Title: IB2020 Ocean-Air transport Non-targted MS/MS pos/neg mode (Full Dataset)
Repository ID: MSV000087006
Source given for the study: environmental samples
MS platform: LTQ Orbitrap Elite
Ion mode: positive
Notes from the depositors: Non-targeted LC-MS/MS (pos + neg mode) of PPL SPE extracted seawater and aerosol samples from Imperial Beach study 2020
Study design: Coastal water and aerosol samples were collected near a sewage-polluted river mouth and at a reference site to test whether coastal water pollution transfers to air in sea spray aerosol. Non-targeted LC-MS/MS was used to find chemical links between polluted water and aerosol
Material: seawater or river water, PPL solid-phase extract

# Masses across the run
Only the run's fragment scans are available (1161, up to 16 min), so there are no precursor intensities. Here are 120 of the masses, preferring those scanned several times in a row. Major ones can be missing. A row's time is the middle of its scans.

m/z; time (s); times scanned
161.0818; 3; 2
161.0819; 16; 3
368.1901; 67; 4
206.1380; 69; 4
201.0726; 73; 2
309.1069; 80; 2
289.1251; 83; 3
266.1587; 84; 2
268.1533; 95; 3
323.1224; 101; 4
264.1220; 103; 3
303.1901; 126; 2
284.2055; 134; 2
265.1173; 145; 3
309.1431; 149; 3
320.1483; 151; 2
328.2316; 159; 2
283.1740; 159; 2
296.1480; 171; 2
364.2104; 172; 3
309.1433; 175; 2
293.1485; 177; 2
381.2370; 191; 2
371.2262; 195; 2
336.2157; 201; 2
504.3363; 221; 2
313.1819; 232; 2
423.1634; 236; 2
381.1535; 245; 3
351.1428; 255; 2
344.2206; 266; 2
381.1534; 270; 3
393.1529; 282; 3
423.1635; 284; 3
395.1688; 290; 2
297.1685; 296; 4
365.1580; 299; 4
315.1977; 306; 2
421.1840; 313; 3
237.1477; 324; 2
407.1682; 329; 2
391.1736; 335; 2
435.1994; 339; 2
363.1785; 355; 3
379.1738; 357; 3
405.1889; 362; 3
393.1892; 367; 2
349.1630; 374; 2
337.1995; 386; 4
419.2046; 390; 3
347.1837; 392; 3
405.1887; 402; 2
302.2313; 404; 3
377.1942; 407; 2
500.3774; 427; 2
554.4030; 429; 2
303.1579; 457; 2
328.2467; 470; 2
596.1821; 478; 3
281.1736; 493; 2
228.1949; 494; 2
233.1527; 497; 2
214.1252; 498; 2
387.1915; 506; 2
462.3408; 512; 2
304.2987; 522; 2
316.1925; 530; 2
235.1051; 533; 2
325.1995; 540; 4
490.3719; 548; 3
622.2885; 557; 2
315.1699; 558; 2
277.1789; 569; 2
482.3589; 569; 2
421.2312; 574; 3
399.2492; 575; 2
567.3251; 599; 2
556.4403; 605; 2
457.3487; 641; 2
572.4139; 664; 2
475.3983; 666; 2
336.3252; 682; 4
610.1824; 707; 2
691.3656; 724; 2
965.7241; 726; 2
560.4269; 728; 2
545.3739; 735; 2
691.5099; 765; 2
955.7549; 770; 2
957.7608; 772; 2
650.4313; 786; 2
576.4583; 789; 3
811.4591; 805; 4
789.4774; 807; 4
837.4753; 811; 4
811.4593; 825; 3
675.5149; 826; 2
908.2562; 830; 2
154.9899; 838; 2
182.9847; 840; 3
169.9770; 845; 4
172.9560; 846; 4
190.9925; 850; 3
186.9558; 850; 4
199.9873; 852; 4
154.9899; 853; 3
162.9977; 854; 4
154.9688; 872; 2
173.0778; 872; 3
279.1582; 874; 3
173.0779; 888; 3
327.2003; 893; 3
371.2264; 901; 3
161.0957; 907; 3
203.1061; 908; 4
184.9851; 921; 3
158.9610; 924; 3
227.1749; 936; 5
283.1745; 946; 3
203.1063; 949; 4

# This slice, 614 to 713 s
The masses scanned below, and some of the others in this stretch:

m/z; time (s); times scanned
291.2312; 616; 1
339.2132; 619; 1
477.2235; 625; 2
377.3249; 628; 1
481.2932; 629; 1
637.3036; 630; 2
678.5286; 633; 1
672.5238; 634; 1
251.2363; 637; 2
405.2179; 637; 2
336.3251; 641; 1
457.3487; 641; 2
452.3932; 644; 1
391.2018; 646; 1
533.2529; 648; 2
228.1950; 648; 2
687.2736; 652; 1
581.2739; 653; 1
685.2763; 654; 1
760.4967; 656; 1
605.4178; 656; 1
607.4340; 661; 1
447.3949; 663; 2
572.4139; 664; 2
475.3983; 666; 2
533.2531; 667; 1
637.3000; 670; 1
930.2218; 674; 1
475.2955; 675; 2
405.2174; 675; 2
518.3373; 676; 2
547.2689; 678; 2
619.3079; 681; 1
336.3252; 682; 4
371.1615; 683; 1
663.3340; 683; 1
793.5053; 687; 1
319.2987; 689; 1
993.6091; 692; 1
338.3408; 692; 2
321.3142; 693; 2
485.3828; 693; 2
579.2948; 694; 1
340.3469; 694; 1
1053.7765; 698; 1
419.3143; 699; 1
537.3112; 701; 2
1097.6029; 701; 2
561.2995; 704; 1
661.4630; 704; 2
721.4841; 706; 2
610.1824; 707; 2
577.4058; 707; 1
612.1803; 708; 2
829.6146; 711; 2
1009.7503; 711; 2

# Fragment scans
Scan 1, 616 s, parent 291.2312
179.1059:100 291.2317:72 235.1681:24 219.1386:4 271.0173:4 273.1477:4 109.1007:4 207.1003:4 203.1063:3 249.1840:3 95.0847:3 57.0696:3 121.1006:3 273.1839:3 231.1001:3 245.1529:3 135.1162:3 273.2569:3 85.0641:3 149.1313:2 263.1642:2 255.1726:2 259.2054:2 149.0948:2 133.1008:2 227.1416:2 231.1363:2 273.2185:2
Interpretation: Ion formula C19H31O2+; adduct and structure open.
Fragment ions: 179.1059 C11H15O2+ (loss of C8H16); 235.1681 C15H23O2+ (loss of C4H8); 291.2317 C19H31O2+ precursor

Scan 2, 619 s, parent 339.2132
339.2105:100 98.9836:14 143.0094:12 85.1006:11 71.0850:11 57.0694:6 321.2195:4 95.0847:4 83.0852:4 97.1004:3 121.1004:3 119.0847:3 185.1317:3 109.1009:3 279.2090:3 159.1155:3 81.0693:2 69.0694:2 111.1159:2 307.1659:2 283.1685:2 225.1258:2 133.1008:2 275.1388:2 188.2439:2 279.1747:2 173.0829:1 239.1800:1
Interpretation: Small ions: 159.1155 C12H15+, 133.1008 C10H13+, 121.1004 C9H13+, 119.0847 C9H11+, 111.1159 C8H15+, 109.1009 C8H13+, 97.1004 C7H13+, 95.0847 C7H11+, 85.1006 C6H13+, 83.0852 C6H11+, 81.0693 C6H9+, 71.0850 C5H11+, 69.0694 C5H9+, 57.0694 C4H9+. Formula: undetermined. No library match.

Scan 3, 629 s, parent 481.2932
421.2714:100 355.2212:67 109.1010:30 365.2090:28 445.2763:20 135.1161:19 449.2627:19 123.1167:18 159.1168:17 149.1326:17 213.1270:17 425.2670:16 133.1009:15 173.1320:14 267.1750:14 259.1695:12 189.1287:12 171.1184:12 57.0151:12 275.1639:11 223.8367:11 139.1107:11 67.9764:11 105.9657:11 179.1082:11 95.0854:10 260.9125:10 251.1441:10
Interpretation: Mass differences fit C2H4O2 to 421.2714. Small ions: 173.1320 C13H17+, 139.1107 C9H15O+, 135.1161 C10H15+, 133.1009 C10H13+, 123.1167 C9H15+, 109.1010 C8H13+, 95.0854 C7H11+. Formula: undetermined. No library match.

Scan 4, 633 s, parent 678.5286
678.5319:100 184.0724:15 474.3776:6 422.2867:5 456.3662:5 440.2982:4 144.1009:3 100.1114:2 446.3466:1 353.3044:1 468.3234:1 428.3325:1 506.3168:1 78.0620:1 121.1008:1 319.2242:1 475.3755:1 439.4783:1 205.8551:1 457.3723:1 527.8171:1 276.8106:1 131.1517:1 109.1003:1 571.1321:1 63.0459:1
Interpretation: Small ions: 144.1009 C7H14NO2+, 121.1008 C9H13+, 100.1114 C6H14N+. Formula: undetermined. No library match.

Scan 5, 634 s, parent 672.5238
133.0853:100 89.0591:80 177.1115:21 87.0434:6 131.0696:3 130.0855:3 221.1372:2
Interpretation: C34H74NO11+; most likely C34H70O11 as [M+NH4]+. No structure assigned.
Ranked candidates for C34H70O11 [M+NH4]+: CCCCCCCCCCCCCCOCCOCCOCCOCCOCCOCCOCCOCCOCCOCCO: 0.28; CCCCCCCCCCCCC(C)OCCOCCOCCOCCOCCOCCOCCOCCOCCOCCO (in silico): 0.05; none of these: 0.67
Fragment ions: 87.0434 C4H7O2+; 89.0591 C4H9O2+; 133.0853 C6H13O3+; 177.1115 C8H17O4+

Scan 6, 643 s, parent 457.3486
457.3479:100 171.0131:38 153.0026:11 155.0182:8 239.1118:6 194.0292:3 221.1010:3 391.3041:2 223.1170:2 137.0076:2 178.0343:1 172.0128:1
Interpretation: Ion formula probably C24H50NaO6+. This ion alone may not settle the call.

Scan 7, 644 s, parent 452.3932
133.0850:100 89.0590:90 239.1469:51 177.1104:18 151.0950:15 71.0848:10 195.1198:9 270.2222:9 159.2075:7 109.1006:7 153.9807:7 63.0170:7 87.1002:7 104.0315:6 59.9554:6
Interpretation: Likely CCCCCCCCCCCCCCOCCOCCOCCOCCOCCO or a close isomer (C24H50O6, [M+NH4]+).
Fragment ions: 71.0848 C5H11+; 109.1006 C8H13+; 151.0950 C6H15O4+; 239.1469 C10H23O6+

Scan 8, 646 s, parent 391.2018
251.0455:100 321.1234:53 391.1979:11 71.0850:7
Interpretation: C22H32O4P+; most likely C22H31O4P as [M+H]+. No structure assigned. Likely class: Organic phosphoric acids and derivatives.
Ranked candidates for C22H31O4P [M+H]+: bis[4-(2-methylbutan-2-yl)phenyl] hydrogen phosphate, CCC(C)(C)c1ccc(OP(=O)(O)Oc2ccc(C(C)(C)CC)cc2)cc1: 0.21; Isodecyl diphenyl phosphate, CC(C)CCCCCCCOP(=O)(Oc1ccccc1)Oc1ccccc1: 0.04; none of these: 0.75
Fragment ions: 71.0850 C5H11+; 251.0455 C12H12O4P+ (loss of C10H20); 321.1234 C17H22O4P+ (loss of C5H10); 391.1979 C22H32O4P+ precursor

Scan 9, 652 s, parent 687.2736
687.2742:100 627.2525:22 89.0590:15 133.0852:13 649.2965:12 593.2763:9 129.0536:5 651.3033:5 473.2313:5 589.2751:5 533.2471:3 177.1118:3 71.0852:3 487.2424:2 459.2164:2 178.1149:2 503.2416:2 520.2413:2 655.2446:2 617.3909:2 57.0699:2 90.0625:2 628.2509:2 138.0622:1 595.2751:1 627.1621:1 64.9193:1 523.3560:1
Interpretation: Mass differences fit C2H4O2 to 627.2525. Small ions: 133.0852 C6H13O3+, 129.0536 C6H9O3+, 89.0590 C4H9O2+, 71.0852 C5H11+, 57.0699 C4H9+. Commonly read as 133.0852 (polyethylene glycol unit), 89.0590 (polyethylene glycol unit), though other structures fit. Formula: undetermined. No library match.

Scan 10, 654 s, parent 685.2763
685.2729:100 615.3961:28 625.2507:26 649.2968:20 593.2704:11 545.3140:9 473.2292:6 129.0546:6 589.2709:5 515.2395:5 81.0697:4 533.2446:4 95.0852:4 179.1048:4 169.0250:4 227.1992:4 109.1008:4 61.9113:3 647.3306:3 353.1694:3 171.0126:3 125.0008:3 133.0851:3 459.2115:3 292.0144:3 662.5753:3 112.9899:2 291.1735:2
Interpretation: Mass differences fit HCl to 649.2968. Small ions: 133.0851 C6H13O3+, 109.1008 C8H13+, 95.0852 C7H11+, 81.0697 C6H9+. Formula: undetermined. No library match.

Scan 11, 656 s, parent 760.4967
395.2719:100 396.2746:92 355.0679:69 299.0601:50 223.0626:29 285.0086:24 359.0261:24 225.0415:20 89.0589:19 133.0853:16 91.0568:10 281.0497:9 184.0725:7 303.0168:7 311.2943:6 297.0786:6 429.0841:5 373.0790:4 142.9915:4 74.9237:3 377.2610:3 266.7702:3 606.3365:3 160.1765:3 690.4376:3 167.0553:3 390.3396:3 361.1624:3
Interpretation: Small ions: 133.0853 C6H13O3+, 89.0589 C4H9O2+. Commonly read as 133.0853 (polyethylene glycol unit), 89.0589 (polyethylene glycol unit), though other structures fit. Formula: undetermined. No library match.

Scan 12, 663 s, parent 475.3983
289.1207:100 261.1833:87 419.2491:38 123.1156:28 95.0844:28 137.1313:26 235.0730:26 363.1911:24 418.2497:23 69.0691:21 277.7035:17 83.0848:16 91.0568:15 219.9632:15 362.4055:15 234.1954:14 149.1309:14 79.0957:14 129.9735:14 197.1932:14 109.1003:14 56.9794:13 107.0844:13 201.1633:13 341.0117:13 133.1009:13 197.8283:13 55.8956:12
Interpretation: Small ions: 137.1313 C10H17+, 133.1009 C10H13+, 123.1156 C9H15+, 109.1003 C8H13+, 107.0844 C8H11+, 95.0844 C7H11+, 83.0848 C6H11+, 69.0691 C5H9+. Formula: undetermined. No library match.

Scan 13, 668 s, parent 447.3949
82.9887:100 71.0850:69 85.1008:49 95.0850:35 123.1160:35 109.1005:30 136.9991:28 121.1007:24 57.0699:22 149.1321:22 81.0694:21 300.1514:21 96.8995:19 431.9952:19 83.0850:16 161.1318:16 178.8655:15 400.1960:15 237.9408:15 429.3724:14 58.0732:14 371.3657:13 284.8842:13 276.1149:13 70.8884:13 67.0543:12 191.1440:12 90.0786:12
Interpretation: Small ions: 161.1318 C12H17+, 149.1321 C11H17+, 123.1160 C9H15+, 121.1007 C9H13+, 109.1005 C8H13+, 95.0850 C7H11+, 85.1008 C6H13+, 83.0850 C6H11+, 81.0694 C6H9+, 71.0850 C5H11+, 67.0543 C5H7+, 57.0699 C4H9+. Formula: undetermined. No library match.

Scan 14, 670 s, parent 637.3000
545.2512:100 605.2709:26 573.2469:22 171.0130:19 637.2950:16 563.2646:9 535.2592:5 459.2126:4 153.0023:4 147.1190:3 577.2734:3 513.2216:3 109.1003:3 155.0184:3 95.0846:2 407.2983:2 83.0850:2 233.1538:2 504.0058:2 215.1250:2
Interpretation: C37H41N4O6+; most likely C37H40N4O6 as [M+H]+. No structure assigned.
Fragment ions: 171.0130 C4H3N4O4+; 545.2512 C34H33N4O3+ (loss of C3H8O3); 573.2469 C35H33N4O4+; 605.2709 C36H37N4O5+ (loss of CH4O); 637.2950 C37H41N4O6+ precursor

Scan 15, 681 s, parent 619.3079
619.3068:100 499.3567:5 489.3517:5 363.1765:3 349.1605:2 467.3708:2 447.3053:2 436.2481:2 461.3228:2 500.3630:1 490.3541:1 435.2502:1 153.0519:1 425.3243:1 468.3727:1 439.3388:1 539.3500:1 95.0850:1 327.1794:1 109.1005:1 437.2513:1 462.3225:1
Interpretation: Mass differences fit SO3 to 539.3500. Small ions: 109.1005 C8H13+, 95.0850 C7H11+. Formula: undetermined. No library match.

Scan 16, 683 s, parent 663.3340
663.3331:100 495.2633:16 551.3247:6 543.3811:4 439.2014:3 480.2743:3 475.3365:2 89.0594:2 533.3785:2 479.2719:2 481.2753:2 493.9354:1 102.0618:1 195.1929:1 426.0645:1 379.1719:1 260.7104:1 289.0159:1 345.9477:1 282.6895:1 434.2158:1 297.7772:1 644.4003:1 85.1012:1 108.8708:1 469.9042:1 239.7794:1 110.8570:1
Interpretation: Ion formula probably C31H47N6O10+. The call may need more than this one scan.
Ranked candidates for C31H46N6O10 [M+H]+: CC(NC(=O)C1CCCN1C(=O)C(NC(=O)C(Cc1ccccc1)NC(=O)C(N)CCC(=O)O)C(C)O)C(=O)NC(C(=O)O)C(C)C (in silico): 0.12; none of these: 0.88
Fragment ions: 85.1012 C6H13+; 89.0594 C4H9O2+; 379.1719 C20H27O7+; 434.2158 C23H32NO7+; 439.2014 C16H31N4O10+; 475.3365 C25H43N6O3+ (loss of C6H4O7); 479.2719 C25H39N2O7+ (loss of C6H8N4O3); 480.2743 C30H34N5O+; 495.2633 C20H39N4O10+ (loss of C11H8N2); 663.3331 C31H47N6O10+ precursor

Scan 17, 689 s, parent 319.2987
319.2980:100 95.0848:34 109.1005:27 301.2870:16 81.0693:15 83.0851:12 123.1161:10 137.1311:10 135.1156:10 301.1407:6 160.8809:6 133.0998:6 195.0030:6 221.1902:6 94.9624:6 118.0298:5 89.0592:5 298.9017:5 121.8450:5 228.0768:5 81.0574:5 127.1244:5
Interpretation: Ion formula C22H39O+; adduct and structure open.
Fragment ions: 81.0693 C6H9+; 83.0851 C6H11+; 95.0848 C7H11+; 109.1005 C8H13+; 123.1161 C9H15+ (loss of C13H24O); 133.0998 C10H13+ (loss of C12H26O); 135.1156 C10H15+ (loss of C12H24O); 137.1311 C10H17+ (loss of C12H22O); 301.2870 C22H37+ (loss of H2O); 319.2980 C22H39O+ precursor

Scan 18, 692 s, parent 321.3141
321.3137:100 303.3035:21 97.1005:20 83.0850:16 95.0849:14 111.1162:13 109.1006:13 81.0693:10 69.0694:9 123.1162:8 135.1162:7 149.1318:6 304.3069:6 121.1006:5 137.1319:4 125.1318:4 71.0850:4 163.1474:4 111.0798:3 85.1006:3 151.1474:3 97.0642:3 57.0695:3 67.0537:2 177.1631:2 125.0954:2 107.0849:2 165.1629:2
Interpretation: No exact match. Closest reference: FA 18:1 ([M+H-H2O]+ 265.2526), shifted by +56.0626 (+C4H8). That gives C22H41O+. Reads as C4H8 more (longer chain). The link is tentative.
Fragment ions: 57.0695 C4H9+; 67.0537 C5H7+; 69.0694 C5H9+; 71.0850 C5H11+; 81.0693 C6H9+; 83.0850 C6H11+; 85.1006 C6H13+; 95.0849 C7H11+; 97.0642 C6H9O+; 97.1005 C7H13+; 107.0849 C8H11+; 109.1006 C8H13+; 111.0798 C7H11O+; 111.1162 C8H15+; 121.1006 C9H13+; 123.1162 C9H15+ (loss of C13H26O); 125.0954 C8H13O+ (loss of C14H28); 125.1318 C9H17+ (loss of C13H24O); 135.1162 C10H15+ (loss of C12H26O); 137.1319 C10H17+ (loss of C12H24O); 149.1318 C11H17+ (loss of C11H24O); 151.1474 C11H19+ (loss of C11H22O); 163.1474 C12H19+ (loss of C10H22O); 165.1629 C12H21+ (loss of C10H20O); 177.1631 C13H21+ (loss of C9H20O); 303.3035 C22H39+ (loss of H2O); 321.3137 C22H41O+ precursor

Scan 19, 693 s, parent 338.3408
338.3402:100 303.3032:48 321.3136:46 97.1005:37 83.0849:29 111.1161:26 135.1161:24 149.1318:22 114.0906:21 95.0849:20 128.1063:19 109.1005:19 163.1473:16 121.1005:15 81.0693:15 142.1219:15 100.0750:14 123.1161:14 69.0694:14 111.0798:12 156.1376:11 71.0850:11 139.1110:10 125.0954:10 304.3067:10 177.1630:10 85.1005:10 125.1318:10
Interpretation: Lipid FA 22:1 amide (C22H43NO, [M+H]+), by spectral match. The chain is known only by its carbons and double bonds.
Fragment ions: 81.0693 C6H9+; 83.0849 C6H11+; 85.1005 C6H13+; 95.0849 C7H11+; 97.1005 C7H13+; 100.0750 C5H10NO+; 109.1005 C8H13+; 111.0798 C7H11O+; 111.1161 C8H15+; 114.0906 C6H12NO+; 121.1005 C9H13+; 123.1161 C9H15+; 125.0954 C8H13O+; 125.1318 C9H17+; 128.1063 C7H14NO+; 135.1161 C10H15+; 139.1110 C9H15O+ (loss of C13H29N); 142.1219 C8H16NO+ (loss of C14H28); 149.1318 C11H17+; 156.1376 C9H18NO+ (loss of C13H26); 163.1473 C12H19+; 177.1630 C13H21+; 303.3032 C22H39+ (loss of H2O + NH3); 321.3136 C22H41O+ (loss of NH3); 338.3402 C22H44NO+ precursor

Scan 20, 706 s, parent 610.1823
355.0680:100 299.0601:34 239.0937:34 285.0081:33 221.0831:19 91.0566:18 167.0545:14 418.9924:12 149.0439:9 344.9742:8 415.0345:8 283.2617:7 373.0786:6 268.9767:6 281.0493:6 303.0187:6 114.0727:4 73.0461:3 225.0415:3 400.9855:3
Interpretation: Likely siloxane background ion.

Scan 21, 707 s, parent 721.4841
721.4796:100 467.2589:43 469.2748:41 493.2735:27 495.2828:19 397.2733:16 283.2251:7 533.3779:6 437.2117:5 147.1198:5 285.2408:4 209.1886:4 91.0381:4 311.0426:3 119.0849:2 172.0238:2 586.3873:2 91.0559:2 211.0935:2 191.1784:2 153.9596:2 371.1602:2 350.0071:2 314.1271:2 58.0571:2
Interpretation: Small ions: 119.0849 C9H11+, 91.0381 C3H7O3+. Formula: undetermined. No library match.

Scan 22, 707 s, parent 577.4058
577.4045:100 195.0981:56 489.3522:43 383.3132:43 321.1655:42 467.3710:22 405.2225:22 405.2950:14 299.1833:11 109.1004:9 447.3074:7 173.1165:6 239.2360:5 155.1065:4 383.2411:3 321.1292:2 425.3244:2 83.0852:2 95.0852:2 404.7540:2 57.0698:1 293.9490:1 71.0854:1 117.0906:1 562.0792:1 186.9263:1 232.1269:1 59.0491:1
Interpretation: C32H58NaO7+; most likely C32H58O7 as [M+Na]+. No structure assigned.
Fragment ions: 109.1004 C8H13+; 155.1065 C9H15O2+; 173.1165 C9H17O3+; 195.0981 C9H16NaO3+; 239.2360 C16H31O+; 299.1833 C16H27O5+; 321.1292 C15H22NaO6+; 321.1655 C16H26NaO5+; 383.2411 C21H35O6+ (loss of C11H23NaO); 383.3132 C23H43O4+ (loss of C9H15NaO3); 405.2225 C21H34NaO6+ (loss of C11H24O); 405.2950 C23H42NaO4+ (loss of C9H16O3); 467.3710 C28H51O5+ (loss of C4H7NaO2); 489.3522 C28H50NaO5+ (loss of C4H8O2); 577.4045 C32H58NaO7+ precursor

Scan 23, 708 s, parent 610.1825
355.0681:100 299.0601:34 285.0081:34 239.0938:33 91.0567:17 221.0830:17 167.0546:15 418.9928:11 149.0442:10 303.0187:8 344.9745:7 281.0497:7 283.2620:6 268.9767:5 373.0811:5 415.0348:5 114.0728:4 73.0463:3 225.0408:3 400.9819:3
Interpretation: Likely siloxane background ion.

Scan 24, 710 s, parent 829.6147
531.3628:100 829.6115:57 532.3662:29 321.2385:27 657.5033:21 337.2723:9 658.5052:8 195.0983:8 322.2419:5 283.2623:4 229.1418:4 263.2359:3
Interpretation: Ion formula probably C48H86NaO9+.
Fragment ions: 195.0983 C9H16NaO3+; 229.1418 C12H21O4+; 283.2623 C18H35O2+; 321.2385 C18H34NaO3+; 337.2723 C21H37O3+; 531.3628 C30H52NaO6+; 829.6115 C48H86NaO9+ precursor

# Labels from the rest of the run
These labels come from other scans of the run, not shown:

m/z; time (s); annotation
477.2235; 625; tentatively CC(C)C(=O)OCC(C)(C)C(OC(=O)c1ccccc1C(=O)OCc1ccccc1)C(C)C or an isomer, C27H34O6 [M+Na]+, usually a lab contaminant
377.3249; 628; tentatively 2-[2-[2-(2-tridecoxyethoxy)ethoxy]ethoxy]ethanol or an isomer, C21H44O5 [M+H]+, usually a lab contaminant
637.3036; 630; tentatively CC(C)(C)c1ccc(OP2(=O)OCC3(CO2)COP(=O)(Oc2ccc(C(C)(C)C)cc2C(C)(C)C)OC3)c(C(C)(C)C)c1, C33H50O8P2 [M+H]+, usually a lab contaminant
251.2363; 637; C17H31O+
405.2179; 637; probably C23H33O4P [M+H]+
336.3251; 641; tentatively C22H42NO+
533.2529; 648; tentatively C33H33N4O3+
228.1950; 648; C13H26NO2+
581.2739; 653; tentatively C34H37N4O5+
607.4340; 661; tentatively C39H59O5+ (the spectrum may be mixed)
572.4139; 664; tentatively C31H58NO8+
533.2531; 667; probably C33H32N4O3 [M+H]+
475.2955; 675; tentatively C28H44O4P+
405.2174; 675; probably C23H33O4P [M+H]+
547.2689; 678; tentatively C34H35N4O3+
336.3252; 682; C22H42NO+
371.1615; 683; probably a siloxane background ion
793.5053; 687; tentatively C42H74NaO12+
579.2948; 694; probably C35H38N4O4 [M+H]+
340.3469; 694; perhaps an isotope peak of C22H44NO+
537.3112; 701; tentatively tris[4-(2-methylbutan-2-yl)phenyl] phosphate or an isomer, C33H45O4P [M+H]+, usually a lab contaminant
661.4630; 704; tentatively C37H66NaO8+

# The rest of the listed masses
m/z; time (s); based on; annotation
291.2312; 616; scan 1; C19H31O2+
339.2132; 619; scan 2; unassigned
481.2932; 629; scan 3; unassigned
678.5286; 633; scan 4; unassigned
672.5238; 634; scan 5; probably C34H70O11 [M+NH4]+
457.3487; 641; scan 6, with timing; probably [M+Na]+ of the molecule that gives 452.3932 (likely CCCCCCCCCCCCCCOCCOCCOCCOCCOCCO or an isomer), usually a lab contaminant
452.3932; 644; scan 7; likely CCCCCCCCCCCCCCOCCOCCOCCOCCOCCO or an isomer, C24H50O6 [M+NH4]+, usually a lab contaminant
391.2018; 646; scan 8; probably C22H31O4P [M+H]+
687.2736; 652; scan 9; unassigned
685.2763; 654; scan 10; unassigned
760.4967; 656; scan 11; unassigned
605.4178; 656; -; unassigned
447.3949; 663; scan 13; unassigned
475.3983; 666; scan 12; unassigned
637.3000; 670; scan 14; probably C37H40N4O6 [M+H]+
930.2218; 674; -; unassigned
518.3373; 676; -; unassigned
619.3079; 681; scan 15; unassigned
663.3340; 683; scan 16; tentatively C31H47N6O10+
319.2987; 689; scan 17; C22H39O+
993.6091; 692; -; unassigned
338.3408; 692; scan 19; putatively FA 22:1 amide, C22H43NO [M+H]+, usually a lab contaminant
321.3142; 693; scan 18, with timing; probably [M+H-NH3]+ of the molecule that gives 338.3408 (putatively FA 22:1 amide), usually a lab contaminant
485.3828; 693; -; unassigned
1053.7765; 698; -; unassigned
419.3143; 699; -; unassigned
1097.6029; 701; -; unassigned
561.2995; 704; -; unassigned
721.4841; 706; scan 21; unassigned
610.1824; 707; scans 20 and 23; probably a siloxane background ion
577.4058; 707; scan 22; probably C32H58O7 [M+Na]+
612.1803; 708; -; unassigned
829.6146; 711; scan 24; tentatively C48H86NaO9+
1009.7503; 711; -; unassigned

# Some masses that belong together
- At 644 s, 2 masses probably come from one molecule, likely CCCCCCCCCCCCCCOCCOCCOCCOCCOCCO or an isomer (C24H50O6), usually a lab contaminant: 452.3932 [M+NH4]+ and 457.3487 [M+Na]+.
- At 692 s, 2 masses probably come from one molecule, putatively FA 22:1 amide (C22H43NO), usually a lab contaminant: 338.3408 [M+H]+ and 321.3142 [M+H-NH3]+.